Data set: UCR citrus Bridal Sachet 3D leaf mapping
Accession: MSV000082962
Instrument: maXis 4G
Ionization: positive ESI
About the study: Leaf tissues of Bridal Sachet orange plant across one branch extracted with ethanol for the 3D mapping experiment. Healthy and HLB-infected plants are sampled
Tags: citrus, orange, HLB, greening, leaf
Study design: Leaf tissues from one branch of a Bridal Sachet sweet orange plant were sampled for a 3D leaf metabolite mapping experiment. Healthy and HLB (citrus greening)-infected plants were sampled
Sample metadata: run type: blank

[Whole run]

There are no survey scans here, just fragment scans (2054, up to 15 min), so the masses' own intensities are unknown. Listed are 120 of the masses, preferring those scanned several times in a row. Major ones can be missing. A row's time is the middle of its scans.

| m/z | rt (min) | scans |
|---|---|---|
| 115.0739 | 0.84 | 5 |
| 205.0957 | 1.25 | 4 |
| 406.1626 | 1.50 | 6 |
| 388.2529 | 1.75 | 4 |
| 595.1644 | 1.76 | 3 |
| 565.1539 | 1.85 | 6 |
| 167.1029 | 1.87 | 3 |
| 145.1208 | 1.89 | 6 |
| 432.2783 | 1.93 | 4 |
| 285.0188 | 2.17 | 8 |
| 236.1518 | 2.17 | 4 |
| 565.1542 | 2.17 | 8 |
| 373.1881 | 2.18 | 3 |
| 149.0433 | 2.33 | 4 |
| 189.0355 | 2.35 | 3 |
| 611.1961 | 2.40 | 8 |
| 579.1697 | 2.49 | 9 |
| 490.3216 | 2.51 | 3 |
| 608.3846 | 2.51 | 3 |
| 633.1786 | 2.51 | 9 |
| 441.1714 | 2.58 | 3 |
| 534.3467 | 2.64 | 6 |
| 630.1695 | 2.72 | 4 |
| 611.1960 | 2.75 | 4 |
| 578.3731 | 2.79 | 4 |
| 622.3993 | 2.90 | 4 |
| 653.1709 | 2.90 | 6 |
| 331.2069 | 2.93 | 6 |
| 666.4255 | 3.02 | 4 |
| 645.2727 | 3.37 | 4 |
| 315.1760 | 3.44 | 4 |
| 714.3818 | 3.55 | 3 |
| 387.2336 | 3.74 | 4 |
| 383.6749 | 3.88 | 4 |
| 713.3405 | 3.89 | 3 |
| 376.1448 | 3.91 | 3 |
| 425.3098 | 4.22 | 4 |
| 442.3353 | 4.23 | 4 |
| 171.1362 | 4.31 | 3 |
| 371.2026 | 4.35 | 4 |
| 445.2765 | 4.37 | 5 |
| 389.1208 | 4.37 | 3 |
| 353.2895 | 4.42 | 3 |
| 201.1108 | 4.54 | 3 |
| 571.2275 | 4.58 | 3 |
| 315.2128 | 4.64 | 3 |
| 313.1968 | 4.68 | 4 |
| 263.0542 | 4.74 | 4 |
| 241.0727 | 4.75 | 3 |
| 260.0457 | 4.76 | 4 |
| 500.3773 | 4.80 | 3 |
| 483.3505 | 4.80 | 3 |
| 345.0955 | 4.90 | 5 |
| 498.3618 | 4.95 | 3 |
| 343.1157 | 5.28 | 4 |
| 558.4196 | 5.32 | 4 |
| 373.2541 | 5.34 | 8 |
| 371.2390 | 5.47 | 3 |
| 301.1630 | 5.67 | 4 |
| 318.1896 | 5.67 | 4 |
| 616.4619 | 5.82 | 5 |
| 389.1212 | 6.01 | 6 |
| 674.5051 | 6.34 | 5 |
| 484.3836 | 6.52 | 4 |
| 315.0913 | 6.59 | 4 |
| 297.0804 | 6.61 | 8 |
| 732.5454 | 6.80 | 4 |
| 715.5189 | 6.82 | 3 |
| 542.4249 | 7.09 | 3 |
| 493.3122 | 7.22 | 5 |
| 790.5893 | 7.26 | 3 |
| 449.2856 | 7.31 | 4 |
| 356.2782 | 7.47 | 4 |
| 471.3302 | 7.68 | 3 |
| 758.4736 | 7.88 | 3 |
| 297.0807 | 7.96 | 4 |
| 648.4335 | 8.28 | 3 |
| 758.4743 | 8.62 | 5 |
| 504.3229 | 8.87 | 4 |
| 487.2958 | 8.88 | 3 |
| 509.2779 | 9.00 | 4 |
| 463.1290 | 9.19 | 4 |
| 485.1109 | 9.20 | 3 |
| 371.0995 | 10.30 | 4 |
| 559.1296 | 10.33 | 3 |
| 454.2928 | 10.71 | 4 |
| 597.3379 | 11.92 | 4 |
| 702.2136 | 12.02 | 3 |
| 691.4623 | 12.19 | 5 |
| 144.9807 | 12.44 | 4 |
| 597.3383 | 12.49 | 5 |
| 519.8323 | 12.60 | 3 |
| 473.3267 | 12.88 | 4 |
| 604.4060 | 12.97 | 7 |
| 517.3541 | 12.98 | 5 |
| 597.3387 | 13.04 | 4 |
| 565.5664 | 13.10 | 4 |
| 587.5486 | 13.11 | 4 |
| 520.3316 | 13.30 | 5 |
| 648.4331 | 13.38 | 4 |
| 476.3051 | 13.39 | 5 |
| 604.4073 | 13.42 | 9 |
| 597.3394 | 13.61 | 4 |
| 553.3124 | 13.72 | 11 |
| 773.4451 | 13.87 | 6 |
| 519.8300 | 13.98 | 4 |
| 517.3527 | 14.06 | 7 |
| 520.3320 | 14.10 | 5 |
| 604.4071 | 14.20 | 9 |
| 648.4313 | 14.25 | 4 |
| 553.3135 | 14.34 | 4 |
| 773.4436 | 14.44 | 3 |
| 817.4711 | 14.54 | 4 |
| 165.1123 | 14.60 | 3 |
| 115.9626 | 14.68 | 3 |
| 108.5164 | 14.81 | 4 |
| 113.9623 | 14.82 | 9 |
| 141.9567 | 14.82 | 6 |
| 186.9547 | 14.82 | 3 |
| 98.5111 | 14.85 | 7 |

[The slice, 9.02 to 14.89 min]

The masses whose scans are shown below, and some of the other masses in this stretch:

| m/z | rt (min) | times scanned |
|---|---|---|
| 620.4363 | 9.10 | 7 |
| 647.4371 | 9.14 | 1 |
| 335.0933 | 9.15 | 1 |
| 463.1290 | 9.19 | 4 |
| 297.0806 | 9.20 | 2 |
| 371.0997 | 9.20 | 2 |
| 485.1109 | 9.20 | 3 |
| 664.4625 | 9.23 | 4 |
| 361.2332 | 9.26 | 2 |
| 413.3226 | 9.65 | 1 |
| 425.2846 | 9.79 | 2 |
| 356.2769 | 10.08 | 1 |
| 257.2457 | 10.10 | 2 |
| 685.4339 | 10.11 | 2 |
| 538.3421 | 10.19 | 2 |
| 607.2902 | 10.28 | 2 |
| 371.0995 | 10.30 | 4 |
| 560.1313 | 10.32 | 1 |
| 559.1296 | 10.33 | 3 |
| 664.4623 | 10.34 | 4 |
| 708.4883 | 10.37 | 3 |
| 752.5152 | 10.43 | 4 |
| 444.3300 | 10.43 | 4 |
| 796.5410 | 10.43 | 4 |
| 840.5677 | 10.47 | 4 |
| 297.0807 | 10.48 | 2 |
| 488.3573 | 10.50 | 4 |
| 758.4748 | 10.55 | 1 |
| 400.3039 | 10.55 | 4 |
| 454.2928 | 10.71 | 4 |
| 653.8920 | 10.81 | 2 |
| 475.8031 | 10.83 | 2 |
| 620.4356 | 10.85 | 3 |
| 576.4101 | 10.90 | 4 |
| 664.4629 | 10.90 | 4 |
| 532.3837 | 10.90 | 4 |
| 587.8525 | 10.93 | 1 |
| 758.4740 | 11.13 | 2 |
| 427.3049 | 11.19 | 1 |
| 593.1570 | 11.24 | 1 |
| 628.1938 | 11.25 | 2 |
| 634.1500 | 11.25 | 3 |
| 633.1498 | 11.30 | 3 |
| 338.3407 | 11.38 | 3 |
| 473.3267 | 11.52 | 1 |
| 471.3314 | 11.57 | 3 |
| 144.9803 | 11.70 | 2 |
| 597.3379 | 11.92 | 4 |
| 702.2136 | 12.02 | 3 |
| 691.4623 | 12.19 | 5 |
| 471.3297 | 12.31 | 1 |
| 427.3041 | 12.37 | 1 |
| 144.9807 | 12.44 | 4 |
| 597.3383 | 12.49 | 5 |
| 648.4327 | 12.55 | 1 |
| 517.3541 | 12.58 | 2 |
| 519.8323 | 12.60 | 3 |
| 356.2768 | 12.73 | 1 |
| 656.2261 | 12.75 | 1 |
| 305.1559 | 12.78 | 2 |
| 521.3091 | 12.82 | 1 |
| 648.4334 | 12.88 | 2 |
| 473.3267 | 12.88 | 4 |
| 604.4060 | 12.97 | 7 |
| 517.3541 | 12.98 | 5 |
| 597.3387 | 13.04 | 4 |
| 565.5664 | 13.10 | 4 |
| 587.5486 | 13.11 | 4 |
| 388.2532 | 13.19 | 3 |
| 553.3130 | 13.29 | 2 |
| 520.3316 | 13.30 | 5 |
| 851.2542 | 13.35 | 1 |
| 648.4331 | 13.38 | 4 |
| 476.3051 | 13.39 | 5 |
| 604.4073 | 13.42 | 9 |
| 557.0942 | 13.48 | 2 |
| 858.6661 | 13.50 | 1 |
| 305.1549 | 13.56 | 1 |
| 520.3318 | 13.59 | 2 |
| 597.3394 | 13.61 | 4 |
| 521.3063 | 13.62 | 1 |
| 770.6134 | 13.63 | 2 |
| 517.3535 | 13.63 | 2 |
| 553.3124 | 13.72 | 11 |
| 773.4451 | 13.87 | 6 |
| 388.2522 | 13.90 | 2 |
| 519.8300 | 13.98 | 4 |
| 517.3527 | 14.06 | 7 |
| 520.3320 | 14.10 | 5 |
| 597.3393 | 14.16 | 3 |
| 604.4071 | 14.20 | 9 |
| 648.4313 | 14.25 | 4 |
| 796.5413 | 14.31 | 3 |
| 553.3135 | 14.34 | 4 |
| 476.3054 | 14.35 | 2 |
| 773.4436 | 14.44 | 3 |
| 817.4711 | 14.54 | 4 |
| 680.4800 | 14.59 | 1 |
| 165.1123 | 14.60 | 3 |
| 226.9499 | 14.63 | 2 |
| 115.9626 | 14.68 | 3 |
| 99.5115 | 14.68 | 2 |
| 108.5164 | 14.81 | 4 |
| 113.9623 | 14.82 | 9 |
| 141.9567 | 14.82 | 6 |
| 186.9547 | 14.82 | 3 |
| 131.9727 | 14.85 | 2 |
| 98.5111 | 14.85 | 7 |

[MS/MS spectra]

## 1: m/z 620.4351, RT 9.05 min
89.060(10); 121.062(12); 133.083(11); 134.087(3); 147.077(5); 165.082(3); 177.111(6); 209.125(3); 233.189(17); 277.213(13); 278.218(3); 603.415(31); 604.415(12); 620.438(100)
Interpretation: Ion formula C32H62NO10+; adduct and structure open.

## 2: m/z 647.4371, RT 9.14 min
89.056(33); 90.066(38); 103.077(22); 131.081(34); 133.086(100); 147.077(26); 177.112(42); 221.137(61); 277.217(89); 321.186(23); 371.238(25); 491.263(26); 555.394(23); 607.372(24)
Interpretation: Ion formula probably C34H63O11+.

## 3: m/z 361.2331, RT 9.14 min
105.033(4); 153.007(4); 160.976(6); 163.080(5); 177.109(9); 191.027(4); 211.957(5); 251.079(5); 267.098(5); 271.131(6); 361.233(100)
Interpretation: Ion formula probably C22H33O4+. A better scan would help confirm this.

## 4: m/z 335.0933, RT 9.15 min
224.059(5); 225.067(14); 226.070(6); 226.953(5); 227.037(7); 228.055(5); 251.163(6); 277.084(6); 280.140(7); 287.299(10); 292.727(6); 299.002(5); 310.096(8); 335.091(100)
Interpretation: Ion formula probably C20H15O5+. Possibly formed in the source.

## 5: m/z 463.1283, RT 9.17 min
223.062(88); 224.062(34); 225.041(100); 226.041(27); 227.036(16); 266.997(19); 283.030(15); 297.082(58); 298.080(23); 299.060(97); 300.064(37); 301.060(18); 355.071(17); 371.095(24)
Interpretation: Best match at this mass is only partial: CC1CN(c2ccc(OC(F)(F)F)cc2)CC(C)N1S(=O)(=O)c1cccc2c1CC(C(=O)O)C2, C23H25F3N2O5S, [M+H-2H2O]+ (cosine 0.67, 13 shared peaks). No formula scored well.

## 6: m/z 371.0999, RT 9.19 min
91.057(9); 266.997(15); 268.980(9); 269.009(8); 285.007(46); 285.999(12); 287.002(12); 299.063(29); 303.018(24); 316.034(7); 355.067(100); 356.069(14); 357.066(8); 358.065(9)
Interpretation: Reads as siloxane background ion.

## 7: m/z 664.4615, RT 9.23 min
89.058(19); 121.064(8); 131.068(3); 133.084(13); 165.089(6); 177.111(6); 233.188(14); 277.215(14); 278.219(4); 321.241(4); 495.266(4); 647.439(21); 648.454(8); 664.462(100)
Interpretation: Ion C34H66NO11+, likely [M+NH4]+ of C34H62O11; structure open.
Annotated peaks:
664.462 C34H66NO11+ (precursor)
647.439 C34H63O11+
321.241 C20H33O3+
277.215 C18H29O2+
233.188 C16H25O+
177.111 C8H17O4+
133.084 C6H13O3+
121.064 C8H9O+
Ranked candidates for C34H62O11 [M+NH4]+:
Oxtoxynol-10, CC(C)(C)CC(C)(C)c1ccc(OCCOCCOCCOCCOCCOCCOCCOCCOCCOCCO)cc1 57%
CCCCCCCCc1ccc(OCCOCCOCCOCCOCCOCCOCCOCCOCCOCCO)cc1 6%
CCCCCC(C)(C)c1ccc(OCCOCCOCCOCCOCCOCCOCCOCCOCCOCCO)cc1 4%
CC(C)(C)c1ccc(OCCOCCOCCOCCOCCOCCOCCOCCOCCOCCO)c(C(C)(C)C)c1 3%
none of these 30%

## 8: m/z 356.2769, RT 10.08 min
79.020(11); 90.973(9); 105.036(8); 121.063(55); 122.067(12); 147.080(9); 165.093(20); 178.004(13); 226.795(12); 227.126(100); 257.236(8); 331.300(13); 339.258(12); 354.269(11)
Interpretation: Ion formula probably C20H38NO4+. A better scan would help confirm this.
Annotated peaks:
227.126 C12H19O4+
147.080 C10H11O+
121.063 C8H9O+

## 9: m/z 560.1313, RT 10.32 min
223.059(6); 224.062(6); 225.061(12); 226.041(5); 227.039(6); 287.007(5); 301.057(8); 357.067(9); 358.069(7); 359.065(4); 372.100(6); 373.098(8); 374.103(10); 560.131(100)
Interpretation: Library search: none. No formula scored well.

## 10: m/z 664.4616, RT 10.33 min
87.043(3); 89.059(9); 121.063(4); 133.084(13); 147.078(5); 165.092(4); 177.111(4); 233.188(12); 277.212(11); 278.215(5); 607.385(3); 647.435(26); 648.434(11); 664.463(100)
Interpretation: Ion formula C34H66NO11+; adduct and structure open. Class: Benzene and substituted derivatives.
Annotated peaks:
664.463 C34H66NO11+ (precursor)
648.434 C33H62NO11+
647.435 C34H63O11+
233.188 C16H25O+
177.111 C8H17O4+
147.078 C10H11O+
133.084 C6H13O3+
121.063 C8H9O+
89.059 C4H9O2+
87.043 C4H7O2+

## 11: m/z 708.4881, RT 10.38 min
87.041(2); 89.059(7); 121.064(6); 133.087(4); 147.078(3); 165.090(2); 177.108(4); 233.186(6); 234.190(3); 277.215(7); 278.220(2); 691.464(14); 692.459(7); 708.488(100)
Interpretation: Ion formula C36H70NO12+; adduct and structure open.
Annotated peaks:
708.488 C36H70NO12+ (precursor)
692.459 C35H66NO12+
691.464 C36H67O12+
277.215 C18H29O2+
165.090 C10H13O2+
133.087 C6H13O3+
121.064 C8H9O+
89.059 C4H9O2+

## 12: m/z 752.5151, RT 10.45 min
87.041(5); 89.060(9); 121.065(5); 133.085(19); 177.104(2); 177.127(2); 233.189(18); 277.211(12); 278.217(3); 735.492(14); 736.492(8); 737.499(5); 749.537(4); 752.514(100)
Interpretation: Ion C38H74NO13+, likely [M+NH4]+ of C38H70O13; structure open.
Annotated peaks:
752.514 C38H74NO13+ (precursor)
735.492 C38H71O13+
233.189 C16H25O+
177.127 C12H17O+
133.085 C6H13O3+
121.065 C8H9O+
89.060 C4H9O2+
Ranked candidates for C38H70O13 [M+NH4]+:
CC(C)(C)CC(C)(C)c1ccc(OCCOCCOCCOCCOCCOCCOCCOCCOCCOCCOCCOCCO)cc1 51%
CCCCCCCCc1ccc(OCCOCCOCCOCCOCCOCCOCCOCCOCCOCCOCCOCCO)cc1 15%
none of these 34%

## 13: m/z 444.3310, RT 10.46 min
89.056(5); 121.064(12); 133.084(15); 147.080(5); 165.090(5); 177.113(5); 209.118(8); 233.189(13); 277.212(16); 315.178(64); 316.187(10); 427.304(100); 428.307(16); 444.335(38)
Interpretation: Tentatively CC(C)(C)CC(C)(C)c1ccc(OCCOCCOCCOCCOCCO)cc1 or a related isomer (C24H42O6, [M+NH4]+).
Annotated peaks:
444.335 C24H46NO6+ (precursor)
427.304 C24H43O6+
315.178 C16H27O6+
233.189 C16H25O+
165.090 C10H13O2+
147.080 C10H11O+
121.064 C8H9O+
Ranked candidates for C24H42O6 [M+NH4]+:
CC(C)(C)CC(C)(C)c1ccc(OCCOCCOCCOCCOCCO)cc1 41%
none of these 59%

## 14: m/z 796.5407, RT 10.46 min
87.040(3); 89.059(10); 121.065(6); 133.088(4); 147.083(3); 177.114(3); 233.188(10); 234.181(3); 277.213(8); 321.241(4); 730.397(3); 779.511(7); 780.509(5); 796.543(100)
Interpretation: Ion formula probably C40H78NO14+. A better scan would help confirm this.
Annotated peaks:
796.543 C40H78NO14+ (precursor)
780.509 C39H74NO14+
779.511 C40H75O14+
321.241 C20H33O3+
277.213 C18H29O2+
233.188 C16H25O+
121.065 C8H9O+
89.059 C4H9O2+
Ranked candidates for C40H74O14 [M+NH4]+:
Triton X-100.13, CC(C)(C)CC(C)(C)c1ccc(OCCOCCOCCOCCOCCOCCOCCOCCOCCOCCOCCOCCOCCO)cc1 11%
CCCCCCCCc1ccc(OCCOCCOCCOCCOCCOCCOCCOCCOCCOCCOCCOCCOCCO)cc1 8%
none of these 81%

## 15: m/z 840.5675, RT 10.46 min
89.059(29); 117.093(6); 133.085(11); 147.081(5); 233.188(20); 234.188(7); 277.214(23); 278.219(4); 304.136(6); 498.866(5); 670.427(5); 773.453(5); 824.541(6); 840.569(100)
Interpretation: Ion formula C42H82NO15+; adduct and structure open. A better scan would help confirm this.
Annotated peaks:
840.569 C42H82NO15+ (precursor)
824.541 C41H78NO15+
304.136 C13H22NO7+
277.214 C18H29O2+
233.188 C16H25O+
147.081 C10H11O+
133.085 C6H13O3+
89.059 C4H9O2+

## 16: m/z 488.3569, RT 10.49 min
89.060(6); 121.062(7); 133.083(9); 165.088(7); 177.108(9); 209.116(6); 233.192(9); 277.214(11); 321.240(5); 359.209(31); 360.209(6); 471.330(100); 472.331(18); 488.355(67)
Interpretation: [M+NH4]+ of C26H46O7, probably CC(C)(C)CC(C)(C)c1ccc(OCCOCCOCCOCCOCCOCCO)cc1. Class: Benzene and substituted derivatives. A better scan would help confirm this.
Annotated peaks:
488.355 C26H50NO7+ (precursor)
471.330 C26H47O7+
209.116 C12H17O3+
Ranked candidates for C26H46O7 [M+NH4]+:
CC(C)(C)CC(C)(C)c1ccc(OCCOCCOCCOCCOCCOCCO)cc1 73%
none of these 27%

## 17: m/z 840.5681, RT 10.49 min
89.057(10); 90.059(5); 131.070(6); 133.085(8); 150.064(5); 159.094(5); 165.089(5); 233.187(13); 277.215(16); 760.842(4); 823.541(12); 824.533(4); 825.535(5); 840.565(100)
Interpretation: Ion formula C42H82NO15+; adduct and structure open. A better scan would help confirm this.
Annotated peaks:
840.565 C42H82NO15+ (precursor)
824.533 C41H78NO15+
823.541 C42H79O15+
277.215 C18H29O2+
233.187 C16H25O+
165.089 C10H13O2+
133.085 C6H13O3+
131.070 C6H11O3+

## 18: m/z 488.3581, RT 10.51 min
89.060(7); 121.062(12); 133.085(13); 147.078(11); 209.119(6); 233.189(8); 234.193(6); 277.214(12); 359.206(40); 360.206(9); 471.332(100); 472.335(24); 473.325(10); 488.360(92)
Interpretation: [M+NH4]+ of C26H46O7, probably CC(C)(C)CC(C)(C)c1ccc(OCCOCCOCCOCCOCCOCCO)cc1. Class: Benzene and substituted derivatives.
Annotated peaks:
488.360 C26H50NO7+ (precursor)
471.332 C26H47O7+
359.206 C18H31O7+ (*c1ccc(OCCOCCOCCOCCOCCOCCO)cc1)
233.189 C16H25O+ (*CCOc1ccc(C(C)(C)CC(C)(C)C)cc1)
Ranked candidates for C26H46O7 [M+NH4]+:
CC(C)(C)CC(C)(C)c1ccc(OCCOCCOCCOCCOCCOCCO)cc1 74%
none of these 26%

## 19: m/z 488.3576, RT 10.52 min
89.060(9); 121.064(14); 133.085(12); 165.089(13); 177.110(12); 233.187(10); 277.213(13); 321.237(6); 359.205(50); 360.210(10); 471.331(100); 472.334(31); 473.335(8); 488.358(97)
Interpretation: [M+NH4]+ of C26H46O7, probably CC(C)(C)CC(C)(C)c1ccc(OCCOCCOCCOCCOCCOCCO)cc1.
Annotated peaks:
488.358 C26H50NO7+ (precursor)
471.331 C26H47O7+
359.205 C18H31O7+ (*c1ccc(OCCOCCOCCOCCOCCOCCO)cc1)
233.187 C16H25O+ (*CCOc1ccc(C(C)(C)CC(C)(C)C)cc1)
121.064 C8H9O+
Ranked candidates for C26H46O7 [M+NH4]+:
CC(C)(C)CC(C)(C)c1ccc(OCCOCCOCCOCCOCCOCCO)cc1 75%
none of these 25%

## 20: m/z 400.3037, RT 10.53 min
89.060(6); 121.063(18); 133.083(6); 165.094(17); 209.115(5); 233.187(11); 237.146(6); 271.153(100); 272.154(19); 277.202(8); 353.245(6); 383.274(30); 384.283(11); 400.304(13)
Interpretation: Ion formula C22H42NO5+; adduct and structure open. A better scan would help confirm this.
Annotated peaks:
400.304 C22H42NO5+ (precursor)
277.202 C14H29O5+
271.153 C14H23O5+
209.115 C12H17O3+
121.063 C8H9O+

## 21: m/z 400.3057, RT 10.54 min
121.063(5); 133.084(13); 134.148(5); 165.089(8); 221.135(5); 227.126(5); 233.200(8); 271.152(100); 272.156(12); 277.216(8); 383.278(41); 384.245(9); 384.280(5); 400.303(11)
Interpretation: [M+NH4]+ of C22H38O5; best candidate, uncertain: Triton X-45(n=4), CC(C)(C)CC(C)(C)c1ccc(OCCOCCOCCOCCO)cc1.
Annotated peaks:
400.303 C22H42NO5+ (precursor)
383.278 C22H39O5+
271.152 C14H23O5+
227.126 C12H19O4+
165.089 C10H13O2+
121.063 C8H9O+
Ranked candidates for C22H38O5 [M+NH4]+:
Triton X-45(n=4), CC(C)(C)CC(C)(C)c1ccc(OCCOCCOCCOCCO)cc1 54%
none of these 46%

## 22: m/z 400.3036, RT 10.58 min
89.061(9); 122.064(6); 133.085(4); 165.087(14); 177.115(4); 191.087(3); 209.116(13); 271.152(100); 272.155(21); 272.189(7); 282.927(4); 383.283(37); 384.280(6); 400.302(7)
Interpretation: Ion formula probably C22H42NO5+.
Annotated peaks:
400.302 C22H42NO5+ (precursor)
271.152 C14H23O5+
209.116 C12H17O3+

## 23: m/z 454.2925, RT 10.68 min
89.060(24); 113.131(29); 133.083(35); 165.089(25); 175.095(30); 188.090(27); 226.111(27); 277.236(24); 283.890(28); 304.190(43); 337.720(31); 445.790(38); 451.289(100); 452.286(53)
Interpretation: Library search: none. No formula scored well. Fragments with one fitting formula: 113.131 C8H17+, 89.060 C4H9O2+.

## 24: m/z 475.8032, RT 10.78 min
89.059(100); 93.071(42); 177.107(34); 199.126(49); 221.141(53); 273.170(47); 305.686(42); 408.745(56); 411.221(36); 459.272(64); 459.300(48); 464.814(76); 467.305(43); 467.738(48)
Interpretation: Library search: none. No formula scored well. Fragments with one fitting formula: 93.071 C7H9+, 89.059 C4H9O2+.

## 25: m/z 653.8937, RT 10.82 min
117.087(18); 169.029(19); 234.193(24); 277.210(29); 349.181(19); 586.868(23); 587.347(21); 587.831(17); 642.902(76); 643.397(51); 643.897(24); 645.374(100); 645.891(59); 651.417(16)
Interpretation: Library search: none. No formula scored well.

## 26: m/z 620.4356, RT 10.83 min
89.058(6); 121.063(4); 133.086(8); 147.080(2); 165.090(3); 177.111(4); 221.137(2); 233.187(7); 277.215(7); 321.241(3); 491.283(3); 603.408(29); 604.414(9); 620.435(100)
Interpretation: [M+NH4]+ of C32H58O10; best candidate, uncertain: Igepal CA, CC(C)(C)CC(C)(C)c1ccc(OCCOCCOCCOCCOCCOCCOCCOCCOCCO)cc1.
Annotated peaks:
620.435 C32H62NO10+ (precursor)
603.408 C32H59O10+
491.283 C24H43O10+
321.241 C20H33O3+
277.215 C18H29O2+
221.137 C10H21O5+
177.111 C8H17O4+
165.090 C10H13O2+
147.080 C10H11O+
133.086 C6H13O3+
121.063 C8H9O+
89.058 C4H9O2+
Ranked candidates for C32H58O10 [M+NH4]+:
Igepal CA, CC(C)(C)CC(C)(C)c1ccc(OCCOCCOCCOCCOCCOCCOCCOCCOCCO)cc1 59%
CCCCCCCCc1ccc(OCCOCCOCCOCCOCCOCCOCCOCCOCCO)cc1 13%
none of these 28%

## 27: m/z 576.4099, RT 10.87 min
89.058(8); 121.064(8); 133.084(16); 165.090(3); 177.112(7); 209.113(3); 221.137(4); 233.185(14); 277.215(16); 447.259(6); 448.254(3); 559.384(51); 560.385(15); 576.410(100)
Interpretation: [M+NH4]+ of C30H54O9, probably Anapoe-X-114, CC(C)(C)CC(C)(C)c1ccc(OCCOCCOCCOCCOCCOCCOCCOCCO)cc1.
Annotated peaks:
576.410 C30H58NO9+ (precursor)
559.384 C30H55O9+
448.254 C21H38NO9+
447.259 C22H39O9+ (*c1ccc(OCCOCCOCCOCCOCCOCCOCCOCCO)cc1)
277.215 C18H29O2+ (*CCOCCOc1ccc(C(C)(C)CC(C)(C)C)cc1)
221.137 C10H21O5+ (*CCOCCOCCOCCOCCO)
177.112 C8H17O4+ (*CCOCCOCCOCCO)
165.090 C10H13O2+
121.064 C8H9O+
89.058 C4H9O2+ (*CCOCCO)
Ranked candidates for C30H54O9 [M+NH4]+:
Anapoe-X-114, CC(C)(C)CC(C)(C)c1ccc(OCCOCCOCCOCCOCCOCCOCCOCCO)cc1 74%
CCCCCCCCc1ccc(OCCOCCOCCOCCOCCOCCOCCOCCO)cc1 4%
none of these 22%

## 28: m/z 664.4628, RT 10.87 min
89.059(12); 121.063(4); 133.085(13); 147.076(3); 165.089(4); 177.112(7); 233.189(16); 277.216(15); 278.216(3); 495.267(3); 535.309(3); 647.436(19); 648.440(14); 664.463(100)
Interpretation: [M+NH4]+ of C34H62O11; best candidate, uncertain: Oxtoxynol-10, CC(C)(C)CC(C)(C)c1ccc(OCCOCCOCCOCCOCCOCCOCCOCCOCCOCCO)cc1.
Annotated peaks:
664.463 C34H66NO11+ (precursor)
647.436 C34H63O11+
535.309 C26H47O11+
277.216 C18H29O2+
233.189 C16H25O+
177.112 C8H17O4+
133.085 C6H13O3+
121.063 C8H9O+
89.059 C4H9O2+
Ranked candidates for C34H62O11 [M+NH4]+:
Oxtoxynol-10, CC(C)(C)CC(C)(C)c1ccc(OCCOCCOCCOCCOCCOCCOCCOCCOCCOCCO)cc1 59%
CCCCCCCCc1ccc(OCCOCCOCCOCCOCCOCCOCCOCCOCCOCCO)cc1 10%
CCCCCC(C)(C)c1ccc(OCCOCCOCCOCCOCCOCCOCCOCCOCCOCCO)cc1 4%
none of these 27%

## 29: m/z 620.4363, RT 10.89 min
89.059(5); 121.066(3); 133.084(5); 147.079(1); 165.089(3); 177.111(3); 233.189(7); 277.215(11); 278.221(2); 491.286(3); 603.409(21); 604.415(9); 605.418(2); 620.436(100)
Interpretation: [M+NH4]+ of C32H58O10; best candidate, uncertain: Igepal CA, CC(C)(C)CC(C)(C)c1ccc(OCCOCCOCCOCCOCCOCCOCCOCCOCCO)cc1.
Annotated peaks:
620.436 C32H62NO10+ (precursor)
603.409 C32H59O10+
491.286 C24H43O10+
277.215 C18H29O2+
233.189 C16H25O+
177.111 C8H17O4+
147.079 C10H11O+
133.084 C6H13O3+
121.066 C8H9O+
89.059 C4H9O2+
Ranked candidates for C32H58O10 [M+NH4]+:
Igepal CA, CC(C)(C)CC(C)(C)c1ccc(OCCOCCOCCOCCOCCOCCOCCOCCOCCO)cc1 58%
CCCCCCCCc1ccc(OCCOCCOCCOCCOCCOCCOCCOCCOCCO)cc1 13%
none of these 29%

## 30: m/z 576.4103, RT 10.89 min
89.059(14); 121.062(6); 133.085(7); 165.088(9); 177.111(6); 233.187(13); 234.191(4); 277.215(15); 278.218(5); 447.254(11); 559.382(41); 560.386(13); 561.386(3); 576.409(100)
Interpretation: [M+NH4]+ of C30H54O9, probably Anapoe-X-114, CC(C)(C)CC(C)(C)c1ccc(OCCOCCOCCOCCOCCOCCOCCOCCO)cc1.
Annotated peaks:
576.409 C30H58NO9+ (precursor)
559.382 C30H55O9+
447.254 C22H39O9+ (*c1ccc(OCCOCCOCCOCCOCCOCCOCCOCCO)cc1)
277.215 C18H29O2+ (*CCOCCOc1ccc(C(C)(C)CC(C)(C)C)cc1)
233.187 C16H25O+ (*CCOc1ccc(C(C)(C)CC(C)(C)C)cc1)
177.111 C8H17O4+ (*CCOCCOCCOCCO)
133.085 C6H13O3+ (*CCOCCOCCO)
89.059 C4H9O2+ (*CCOCCO)
Ranked candidates for C30H54O9 [M+NH4]+:
Anapoe-X-114, CC(C)(C)CC(C)(C)c1ccc(OCCOCCOCCOCCOCCOCCOCCOCCO)cc1 74%
CCCCCCCCc1ccc(OCCOCCOCCOCCOCCOCCOCCOCCO)cc1 4%
none of these 22%

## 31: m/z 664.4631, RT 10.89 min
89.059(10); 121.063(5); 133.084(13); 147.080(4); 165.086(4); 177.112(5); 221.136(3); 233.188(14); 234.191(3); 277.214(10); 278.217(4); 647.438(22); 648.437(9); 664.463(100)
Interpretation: [M+NH4]+ of C34H62O11; best candidate, uncertain: Oxtoxynol-10, CC(C)(C)CC(C)(C)c1ccc(OCCOCCOCCOCCOCCOCCOCCOCCOCCOCCO)cc1.
Annotated peaks:
664.463 C34H66NO11+ (precursor)
647.438 C34H63O11+
277.214 C18H29O2+
233.188 C16H25O+
221.136 C10H21O5+
177.112 C8H17O4+
147.080 C10H11O+
133.084 C6H13O3+
121.063 C8H9O+
89.059 C4H9O2+
Ranked candidates for C34H62O11 [M+NH4]+:
Oxtoxynol-10, CC(C)(C)CC(C)(C)c1ccc(OCCOCCOCCOCCOCCOCCOCCOCCOCCOCCO)cc1 59%
CCCCCCCCc1ccc(OCCOCCOCCOCCOCCOCCOCCOCCOCCOCCO)cc1 10%
CCCCCC(C)(C)c1ccc(OCCOCCOCCOCCOCCOCCOCCOCCOCCOCCO)cc1 4%
none of these 27%

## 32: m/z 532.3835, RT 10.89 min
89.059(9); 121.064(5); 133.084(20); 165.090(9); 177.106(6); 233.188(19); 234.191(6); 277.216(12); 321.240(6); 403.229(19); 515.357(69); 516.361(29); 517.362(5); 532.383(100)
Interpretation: [M+NH4]+ of C28H50O8, probably CC(C)(C)CC(C)(C)c1ccc(OCCOCCOCCOCCOCCOCCOCCO)cc1.
Annotated peaks:
532.383 C28H54NO8+ (precursor)
515.357 C28H51O8+
403.229 C20H35O8+ (*c1ccc(OCCOCCOCCOCCOCCOCCOCCO)cc1)
277.216 C18H29O2+ (*CCOCCOc1ccc(C(C)(C)CC(C)(C)C)cc1)
233.188 C16H25O+ (*CCOc1ccc(C(C)(C)CC(C)(C)C)cc1)
165.090 C10H13O2+
121.064 C8H9O+
Ranked candidates for C28H50O8 [M+NH4]+:
CC(C)(C)CC(C)(C)c1ccc(OCCOCCOCCOCCOCCOCCOCCO)cc1 75%
CCCCCC(C)(C)c1ccc(OCCOCCOCCOCCOCCOCCOCCO)cc1 4%
none of these 21%

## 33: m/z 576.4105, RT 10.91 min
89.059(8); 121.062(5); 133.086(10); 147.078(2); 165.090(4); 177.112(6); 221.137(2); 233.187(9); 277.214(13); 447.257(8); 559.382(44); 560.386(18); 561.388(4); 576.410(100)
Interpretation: [M+NH4]+ of C30H54O9, probably Anapoe-X-114, CC(C)(C)CC(C)(C)c1ccc(OCCOCCOCCOCCOCCOCCOCCOCCO)cc1.
Annotated peaks:
576.410 C30H58NO9+ (precursor)
559.382 C30H55O9+
447.257 C22H39O9+ (*c1ccc(OCCOCCOCCOCCOCCOCCOCCOCCO)cc1)
277.214 C18H29O2+ (*CCOCCOc1ccc(C(C)(C)CC(C)(C)C)cc1)
233.187 C16H25O+ (*CCOc1ccc(C(C)(C)CC(C)(C)C)cc1)
221.137 C10H21O5+ (*CCOCCOCCOCCOCCO)
177.112 C8H17O4+ (*CCOCCOCCOCCO)
165.090 C10H13O2+
147.078 C10H11O+
133.086 C6H13O3+ (*CCOCCOCCO)
89.059 C4H9O2+ (*CCOCCO)
Ranked candidates for C30H54O9 [M+NH4]+:
Anapoe-X-114, CC(C)(C)CC(C)(C)c1ccc(OCCOCCOCCOCCOCCOCCOCCOCCO)cc1 75%
CCCCCCCCc1ccc(OCCOCCOCCOCCOCCOCCOCCOCCO)cc1 4%
none of these 21%

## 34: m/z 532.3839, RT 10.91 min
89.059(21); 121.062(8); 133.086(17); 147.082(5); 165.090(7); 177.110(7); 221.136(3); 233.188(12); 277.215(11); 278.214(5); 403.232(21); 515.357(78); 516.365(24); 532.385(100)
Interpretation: [M+NH4]+ of C28H50O8, probably CC(C)(C)CC(C)(C)c1ccc(OCCOCCOCCOCCOCCOCCOCCO)cc1.
Annotated peaks:
532.385 C28H54NO8+ (precursor)
515.357 C28H51O8+
403.232 C20H35O8+ (*c1ccc(OCCOCCOCCOCCOCCOCCOCCO)cc1)
277.215 C18H29O2+ (*CCOCCOc1ccc(C(C)(C)CC(C)(C)C)cc1)
233.188 C16H25O+ (*CCOc1ccc(C(C)(C)CC(C)(C)C)cc1)
165.090 C10H13O2+
Ranked candidates for C28H50O8 [M+NH4]+:
CC(C)(C)CC(C)(C)c1ccc(OCCOCCOCCOCCOCCOCCOCCO)cc1 75%
CCCCCC(C)(C)c1ccc(OCCOCCOCCOCCOCCOCCOCCO)cc1 4%
none of these 21%

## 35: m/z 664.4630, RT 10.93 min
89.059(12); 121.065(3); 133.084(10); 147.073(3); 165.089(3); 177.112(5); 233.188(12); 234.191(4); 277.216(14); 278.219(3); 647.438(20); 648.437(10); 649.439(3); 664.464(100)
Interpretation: [M+NH4]+ of C34H62O11; best candidate, uncertain: Oxtoxynol-10, CC(C)(C)CC(C)(C)c1ccc(OCCOCCOCCOCCOCCOCCOCCOCCOCCOCCO)cc1.
Annotated peaks:
664.464 C34H66NO11+ (precursor)
647.438 C34H63O11+
277.216 C18H29O2+
233.188 C16H25O+
177.112 C8H17O4+
121.065 C8H9O+
89.059 C4H9O2+
Ranked candidates for C34H62O11 [M+NH4]+:
Oxtoxynol-10, CC(C)(C)CC(C)(C)c1ccc(OCCOCCOCCOCCOCCOCCOCCOCCOCCOCCO)cc1 59%
CCCCCCCCc1ccc(OCCOCCOCCOCCOCCOCCOCCOCCOCCOCCO)cc1 10%
CCCCCC(C)(C)c1ccc(OCCOCCOCCOCCOCCOCCOCCOCCOCCOCCO)cc1 4%
none of these 27%

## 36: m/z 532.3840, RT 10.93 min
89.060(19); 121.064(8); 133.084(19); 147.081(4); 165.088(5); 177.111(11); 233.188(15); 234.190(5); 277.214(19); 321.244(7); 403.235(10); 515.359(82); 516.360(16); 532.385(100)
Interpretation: [M+NH4]+ of C28H50O8, probably CC(C)(C)CC(C)(C)c1ccc(OCCOCCOCCOCCOCCOCCOCCO)cc1.
Annotated peaks:
532.385 C28H54NO8+ (precursor)
515.359 C28H51O8+
403.235 C20H35O8+ (*c1ccc(OCCOCCOCCOCCOCCOCCOCCO)cc1)
277.214 C18H29O2+ (*CCOCCOc1ccc(C(C)(C)CC(C)(C)C)cc1)
233.188 C16H25O+ (*CCOc1ccc(C(C)(C)CC(C)(C)C)cc1)
147.081 C10H11O+
121.064 C8H9O+
Ranked candidates for C28H50O8 [M+NH4]+:
CC(C)(C)CC(C)(C)c1ccc(OCCOCCOCCOCCOCCOCCOCCO)cc1 75%
CCCCCC(C)(C)c1ccc(OCCOCCOCCOCCOCCOCCOCCO)cc1 4%
none of these 21%

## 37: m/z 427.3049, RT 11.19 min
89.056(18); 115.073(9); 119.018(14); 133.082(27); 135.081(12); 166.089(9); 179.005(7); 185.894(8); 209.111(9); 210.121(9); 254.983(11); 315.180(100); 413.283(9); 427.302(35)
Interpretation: Ion formula C24H43O6+; adduct and structure open. This ion alone may not settle the call.
Annotated peaks:
427.302 C24H43O6+ (precursor)
315.180 C16H27O6+
135.081 C9H11O+

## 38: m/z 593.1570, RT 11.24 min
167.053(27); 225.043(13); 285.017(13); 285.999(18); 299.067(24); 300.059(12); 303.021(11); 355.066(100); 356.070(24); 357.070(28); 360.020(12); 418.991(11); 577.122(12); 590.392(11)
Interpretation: Reads as siloxane background ion. A better scan would help confirm this.

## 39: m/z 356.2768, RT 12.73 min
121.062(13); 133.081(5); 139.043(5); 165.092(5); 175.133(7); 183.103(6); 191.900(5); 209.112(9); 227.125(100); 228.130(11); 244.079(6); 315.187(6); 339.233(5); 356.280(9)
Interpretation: [M+NH4]+ of C20H34O4, probably CC(C)(C)CC(C)(C)c1ccc(OCCOCCOCCO)cc1. A better scan would help confirm this.
Annotated peaks:
356.280 C20H38NO4+ (precursor)
227.125 C12H19O4+ (*c1ccc(OCCOCCOCCO)cc1)
175.133 C9H19O3+
165.092 C10H13O2+
Ranked candidates for C20H34O4 [M+NH4]+:
CC(C)(C)CC(C)(C)c1ccc(OCCOCCOCCO)cc1 71%
none of these 29%

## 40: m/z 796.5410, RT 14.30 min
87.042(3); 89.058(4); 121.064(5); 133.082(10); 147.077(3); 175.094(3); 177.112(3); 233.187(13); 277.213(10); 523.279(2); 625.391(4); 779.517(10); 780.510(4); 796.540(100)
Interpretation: Ion formula C40H78NO14+; adduct and structure open.
Annotated peaks:
780.510 C39H74NO14+
779.517 C40H75O14+
277.213 C18H29O2+
233.187 C16H25O+
177.112 C8H17O4+
121.064 C8H9O+
89.058 C4H9O2+

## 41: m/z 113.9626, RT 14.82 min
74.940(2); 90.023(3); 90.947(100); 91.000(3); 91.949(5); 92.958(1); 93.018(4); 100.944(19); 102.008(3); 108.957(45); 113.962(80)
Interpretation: Probably not a sample metabolite as such: iron adduct ion, FeC2H4NO+. A better scan would help confirm this.

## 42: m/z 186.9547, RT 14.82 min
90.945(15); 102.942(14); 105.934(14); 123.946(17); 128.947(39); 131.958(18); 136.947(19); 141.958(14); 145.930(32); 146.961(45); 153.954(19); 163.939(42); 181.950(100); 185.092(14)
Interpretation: Reads as inorganic or metal-containing ion. A better scan would help confirm this.

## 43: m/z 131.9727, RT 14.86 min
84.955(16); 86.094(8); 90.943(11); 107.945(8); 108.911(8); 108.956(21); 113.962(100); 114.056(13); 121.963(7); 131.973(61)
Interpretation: Reads as inorganic or metal-containing ion.

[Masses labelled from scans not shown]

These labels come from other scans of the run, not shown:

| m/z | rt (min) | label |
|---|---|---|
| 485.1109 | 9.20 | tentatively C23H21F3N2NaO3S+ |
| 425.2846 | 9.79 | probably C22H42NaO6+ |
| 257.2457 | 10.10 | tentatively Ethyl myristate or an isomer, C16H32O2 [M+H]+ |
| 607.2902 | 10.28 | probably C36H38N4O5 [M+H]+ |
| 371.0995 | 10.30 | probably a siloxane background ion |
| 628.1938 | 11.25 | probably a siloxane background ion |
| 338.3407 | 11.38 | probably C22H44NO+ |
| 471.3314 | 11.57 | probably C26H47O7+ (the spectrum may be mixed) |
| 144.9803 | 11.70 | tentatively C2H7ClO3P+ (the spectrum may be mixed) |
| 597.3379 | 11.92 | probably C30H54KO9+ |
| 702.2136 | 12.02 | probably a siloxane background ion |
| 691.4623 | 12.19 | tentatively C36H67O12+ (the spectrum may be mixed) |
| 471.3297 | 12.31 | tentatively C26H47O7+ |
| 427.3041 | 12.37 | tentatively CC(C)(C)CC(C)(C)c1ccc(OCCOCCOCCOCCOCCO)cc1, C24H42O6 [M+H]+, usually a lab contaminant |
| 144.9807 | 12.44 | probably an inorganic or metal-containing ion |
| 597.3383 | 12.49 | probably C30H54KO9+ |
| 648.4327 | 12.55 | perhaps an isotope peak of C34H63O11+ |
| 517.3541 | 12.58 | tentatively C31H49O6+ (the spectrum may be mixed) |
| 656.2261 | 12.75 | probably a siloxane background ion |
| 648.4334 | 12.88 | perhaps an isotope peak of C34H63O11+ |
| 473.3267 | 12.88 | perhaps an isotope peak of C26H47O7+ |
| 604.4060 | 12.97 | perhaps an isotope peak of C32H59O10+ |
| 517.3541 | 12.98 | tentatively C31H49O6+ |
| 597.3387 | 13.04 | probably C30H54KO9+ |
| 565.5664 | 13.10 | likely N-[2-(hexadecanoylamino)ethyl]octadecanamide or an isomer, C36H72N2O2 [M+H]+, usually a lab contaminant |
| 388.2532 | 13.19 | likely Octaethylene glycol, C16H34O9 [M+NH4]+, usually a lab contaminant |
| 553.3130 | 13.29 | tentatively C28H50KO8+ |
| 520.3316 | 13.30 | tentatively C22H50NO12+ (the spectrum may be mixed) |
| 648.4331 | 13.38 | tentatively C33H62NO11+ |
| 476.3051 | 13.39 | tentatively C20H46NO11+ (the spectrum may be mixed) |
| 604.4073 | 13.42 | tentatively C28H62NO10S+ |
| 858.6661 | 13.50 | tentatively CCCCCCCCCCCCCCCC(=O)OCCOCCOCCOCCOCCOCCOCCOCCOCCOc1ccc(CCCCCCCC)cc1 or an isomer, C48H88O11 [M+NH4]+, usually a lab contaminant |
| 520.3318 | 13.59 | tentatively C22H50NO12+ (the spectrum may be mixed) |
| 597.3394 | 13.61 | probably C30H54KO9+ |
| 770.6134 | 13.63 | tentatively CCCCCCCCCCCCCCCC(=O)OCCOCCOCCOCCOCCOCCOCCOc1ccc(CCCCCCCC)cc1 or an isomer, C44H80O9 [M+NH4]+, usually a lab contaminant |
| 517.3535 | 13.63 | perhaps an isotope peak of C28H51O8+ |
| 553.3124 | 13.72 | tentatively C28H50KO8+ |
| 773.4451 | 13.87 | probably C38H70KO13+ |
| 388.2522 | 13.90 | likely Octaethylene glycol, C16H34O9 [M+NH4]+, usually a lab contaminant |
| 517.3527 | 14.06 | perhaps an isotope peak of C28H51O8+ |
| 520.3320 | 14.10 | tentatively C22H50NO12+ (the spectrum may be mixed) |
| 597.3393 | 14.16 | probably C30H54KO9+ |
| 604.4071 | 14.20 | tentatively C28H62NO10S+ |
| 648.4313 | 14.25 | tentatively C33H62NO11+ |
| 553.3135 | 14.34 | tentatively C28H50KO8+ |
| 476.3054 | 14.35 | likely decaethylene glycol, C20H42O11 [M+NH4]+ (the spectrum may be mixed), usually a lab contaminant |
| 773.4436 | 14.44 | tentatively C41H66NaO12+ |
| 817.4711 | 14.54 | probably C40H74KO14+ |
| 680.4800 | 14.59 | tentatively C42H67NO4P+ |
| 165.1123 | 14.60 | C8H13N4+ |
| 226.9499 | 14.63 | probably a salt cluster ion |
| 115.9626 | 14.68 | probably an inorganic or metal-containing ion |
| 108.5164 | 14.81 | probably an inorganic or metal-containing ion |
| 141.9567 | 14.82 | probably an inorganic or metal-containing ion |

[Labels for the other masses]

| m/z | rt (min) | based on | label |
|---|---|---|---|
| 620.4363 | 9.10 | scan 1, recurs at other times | probably C32H62NO10+ (perhaps background, or a peak's tail) |
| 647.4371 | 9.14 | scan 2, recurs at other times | tentatively C34H63O11+ (perhaps background, or a peak's tail) |
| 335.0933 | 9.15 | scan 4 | tentatively C20H15O5+ |
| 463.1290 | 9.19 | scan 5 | unlabelled |
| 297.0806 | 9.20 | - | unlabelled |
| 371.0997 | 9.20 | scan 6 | probably a siloxane background ion |
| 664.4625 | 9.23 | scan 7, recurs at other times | probably C34H62O11 [M+NH4]+ (perhaps background, or a peak's tail) |
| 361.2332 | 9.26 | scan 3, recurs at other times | tentatively C22H33O4+ (perhaps background, or a peak's tail) |
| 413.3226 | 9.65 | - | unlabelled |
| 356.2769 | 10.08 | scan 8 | tentatively C20H38NO4+ |
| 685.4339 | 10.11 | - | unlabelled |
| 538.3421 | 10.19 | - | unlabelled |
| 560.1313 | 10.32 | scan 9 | unlabelled |
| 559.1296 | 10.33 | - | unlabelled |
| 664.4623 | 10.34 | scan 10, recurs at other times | C34H66NO11+ (perhaps background, or a peak's tail) |
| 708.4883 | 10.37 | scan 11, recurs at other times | C36H70NO12+ (perhaps background, or a peak's tail) |
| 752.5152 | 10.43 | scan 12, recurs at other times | probably C38H70O13 [M+NH4]+ (perhaps background, or a peak's tail) |
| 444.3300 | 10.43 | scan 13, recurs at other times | tentatively CC(C)(C)CC(C)(C)c1ccc(OCCOCCOCCOCCOCCO)cc1 or an isomer, C24H42O6 [M+NH4]+, usually a lab contaminant (perhaps background, or a peak's tail) |
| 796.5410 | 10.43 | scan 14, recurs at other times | tentatively C40H78NO14+ (perhaps background, or a peak's tail) |
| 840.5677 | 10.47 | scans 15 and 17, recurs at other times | probably C42H82NO15+ (perhaps background, or a peak's tail) |
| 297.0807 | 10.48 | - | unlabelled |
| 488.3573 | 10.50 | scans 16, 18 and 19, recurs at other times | likely CC(C)(C)CC(C)(C)c1ccc(OCCOCCOCCOCCOCCOCCO)cc1, C26H46O7 [M+NH4]+, usually a lab contaminant (perhaps background, or a peak's tail) |
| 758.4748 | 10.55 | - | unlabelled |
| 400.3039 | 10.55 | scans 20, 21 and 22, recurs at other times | tentatively Triton X-45(n=4), C22H38O5 [M+NH4]+, usually a lab contaminant (perhaps background, or a peak's tail) |
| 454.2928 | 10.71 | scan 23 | unlabelled |
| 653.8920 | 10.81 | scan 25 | unlabelled |
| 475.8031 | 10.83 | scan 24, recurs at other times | unlabelled (perhaps background, or a peak's tail) |
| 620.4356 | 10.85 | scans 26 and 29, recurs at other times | tentatively Igepal CA, C32H58O10 [M+NH4]+, usually a lab contaminant (perhaps background, or a peak's tail) |
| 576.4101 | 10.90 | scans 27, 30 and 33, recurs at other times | likely Anapoe-X-114, C30H54O9 [M+NH4]+, usually a lab contaminant (perhaps background, or a peak's tail) |
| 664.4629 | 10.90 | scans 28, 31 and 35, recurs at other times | tentatively Oxtoxynol-10, C34H62O11 [M+NH4]+, usually a lab contaminant (perhaps background, or a peak's tail) |
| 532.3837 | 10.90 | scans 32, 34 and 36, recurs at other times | likely CC(C)(C)CC(C)(C)c1ccc(OCCOCCOCCOCCOCCOCCOCCO)cc1, C28H50O8 [M+NH4]+, usually a lab contaminant (perhaps background, or a peak's tail) |
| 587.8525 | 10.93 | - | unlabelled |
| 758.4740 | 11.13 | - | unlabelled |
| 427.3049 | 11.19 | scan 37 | probably C24H43O6+ |
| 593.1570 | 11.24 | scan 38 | probably a siloxane background ion |
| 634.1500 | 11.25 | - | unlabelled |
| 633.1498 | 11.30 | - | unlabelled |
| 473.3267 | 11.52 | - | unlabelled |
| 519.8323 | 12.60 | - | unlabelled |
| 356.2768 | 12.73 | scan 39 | likely CC(C)(C)CC(C)(C)c1ccc(OCCOCCOCCO)cc1, C20H34O4 [M+NH4]+, usually a lab contaminant |
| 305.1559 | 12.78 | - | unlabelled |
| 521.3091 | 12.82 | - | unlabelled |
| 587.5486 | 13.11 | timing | probably [M+Na]+ of the molecule that gives 565.5664 (likely N-[2-(hexadecanoylamino)ethyl]octadecanamide or an isomer), usually a lab contaminant |
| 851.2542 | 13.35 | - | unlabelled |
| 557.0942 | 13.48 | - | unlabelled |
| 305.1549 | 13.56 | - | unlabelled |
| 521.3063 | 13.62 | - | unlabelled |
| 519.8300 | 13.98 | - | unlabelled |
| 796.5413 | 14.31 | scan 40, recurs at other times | C40H78NO14+ (perhaps background, or a peak's tail) |
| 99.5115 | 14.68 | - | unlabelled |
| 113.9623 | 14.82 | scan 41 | probably an iron adduct ion |
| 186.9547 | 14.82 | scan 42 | probably an inorganic or metal-containing ion |
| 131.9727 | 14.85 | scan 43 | probably an inorganic or metal-containing ion |
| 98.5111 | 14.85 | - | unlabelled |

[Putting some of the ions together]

- At 13.10 min, 2 masses probably come from one molecule, likely N-[2-(hexadecanoylamino)ethyl]octadecanamide or an isomer (C36H72N2O2), usually a lab contaminant: 565.5664 [M+H]+ and 587.5486 [M+Na]+.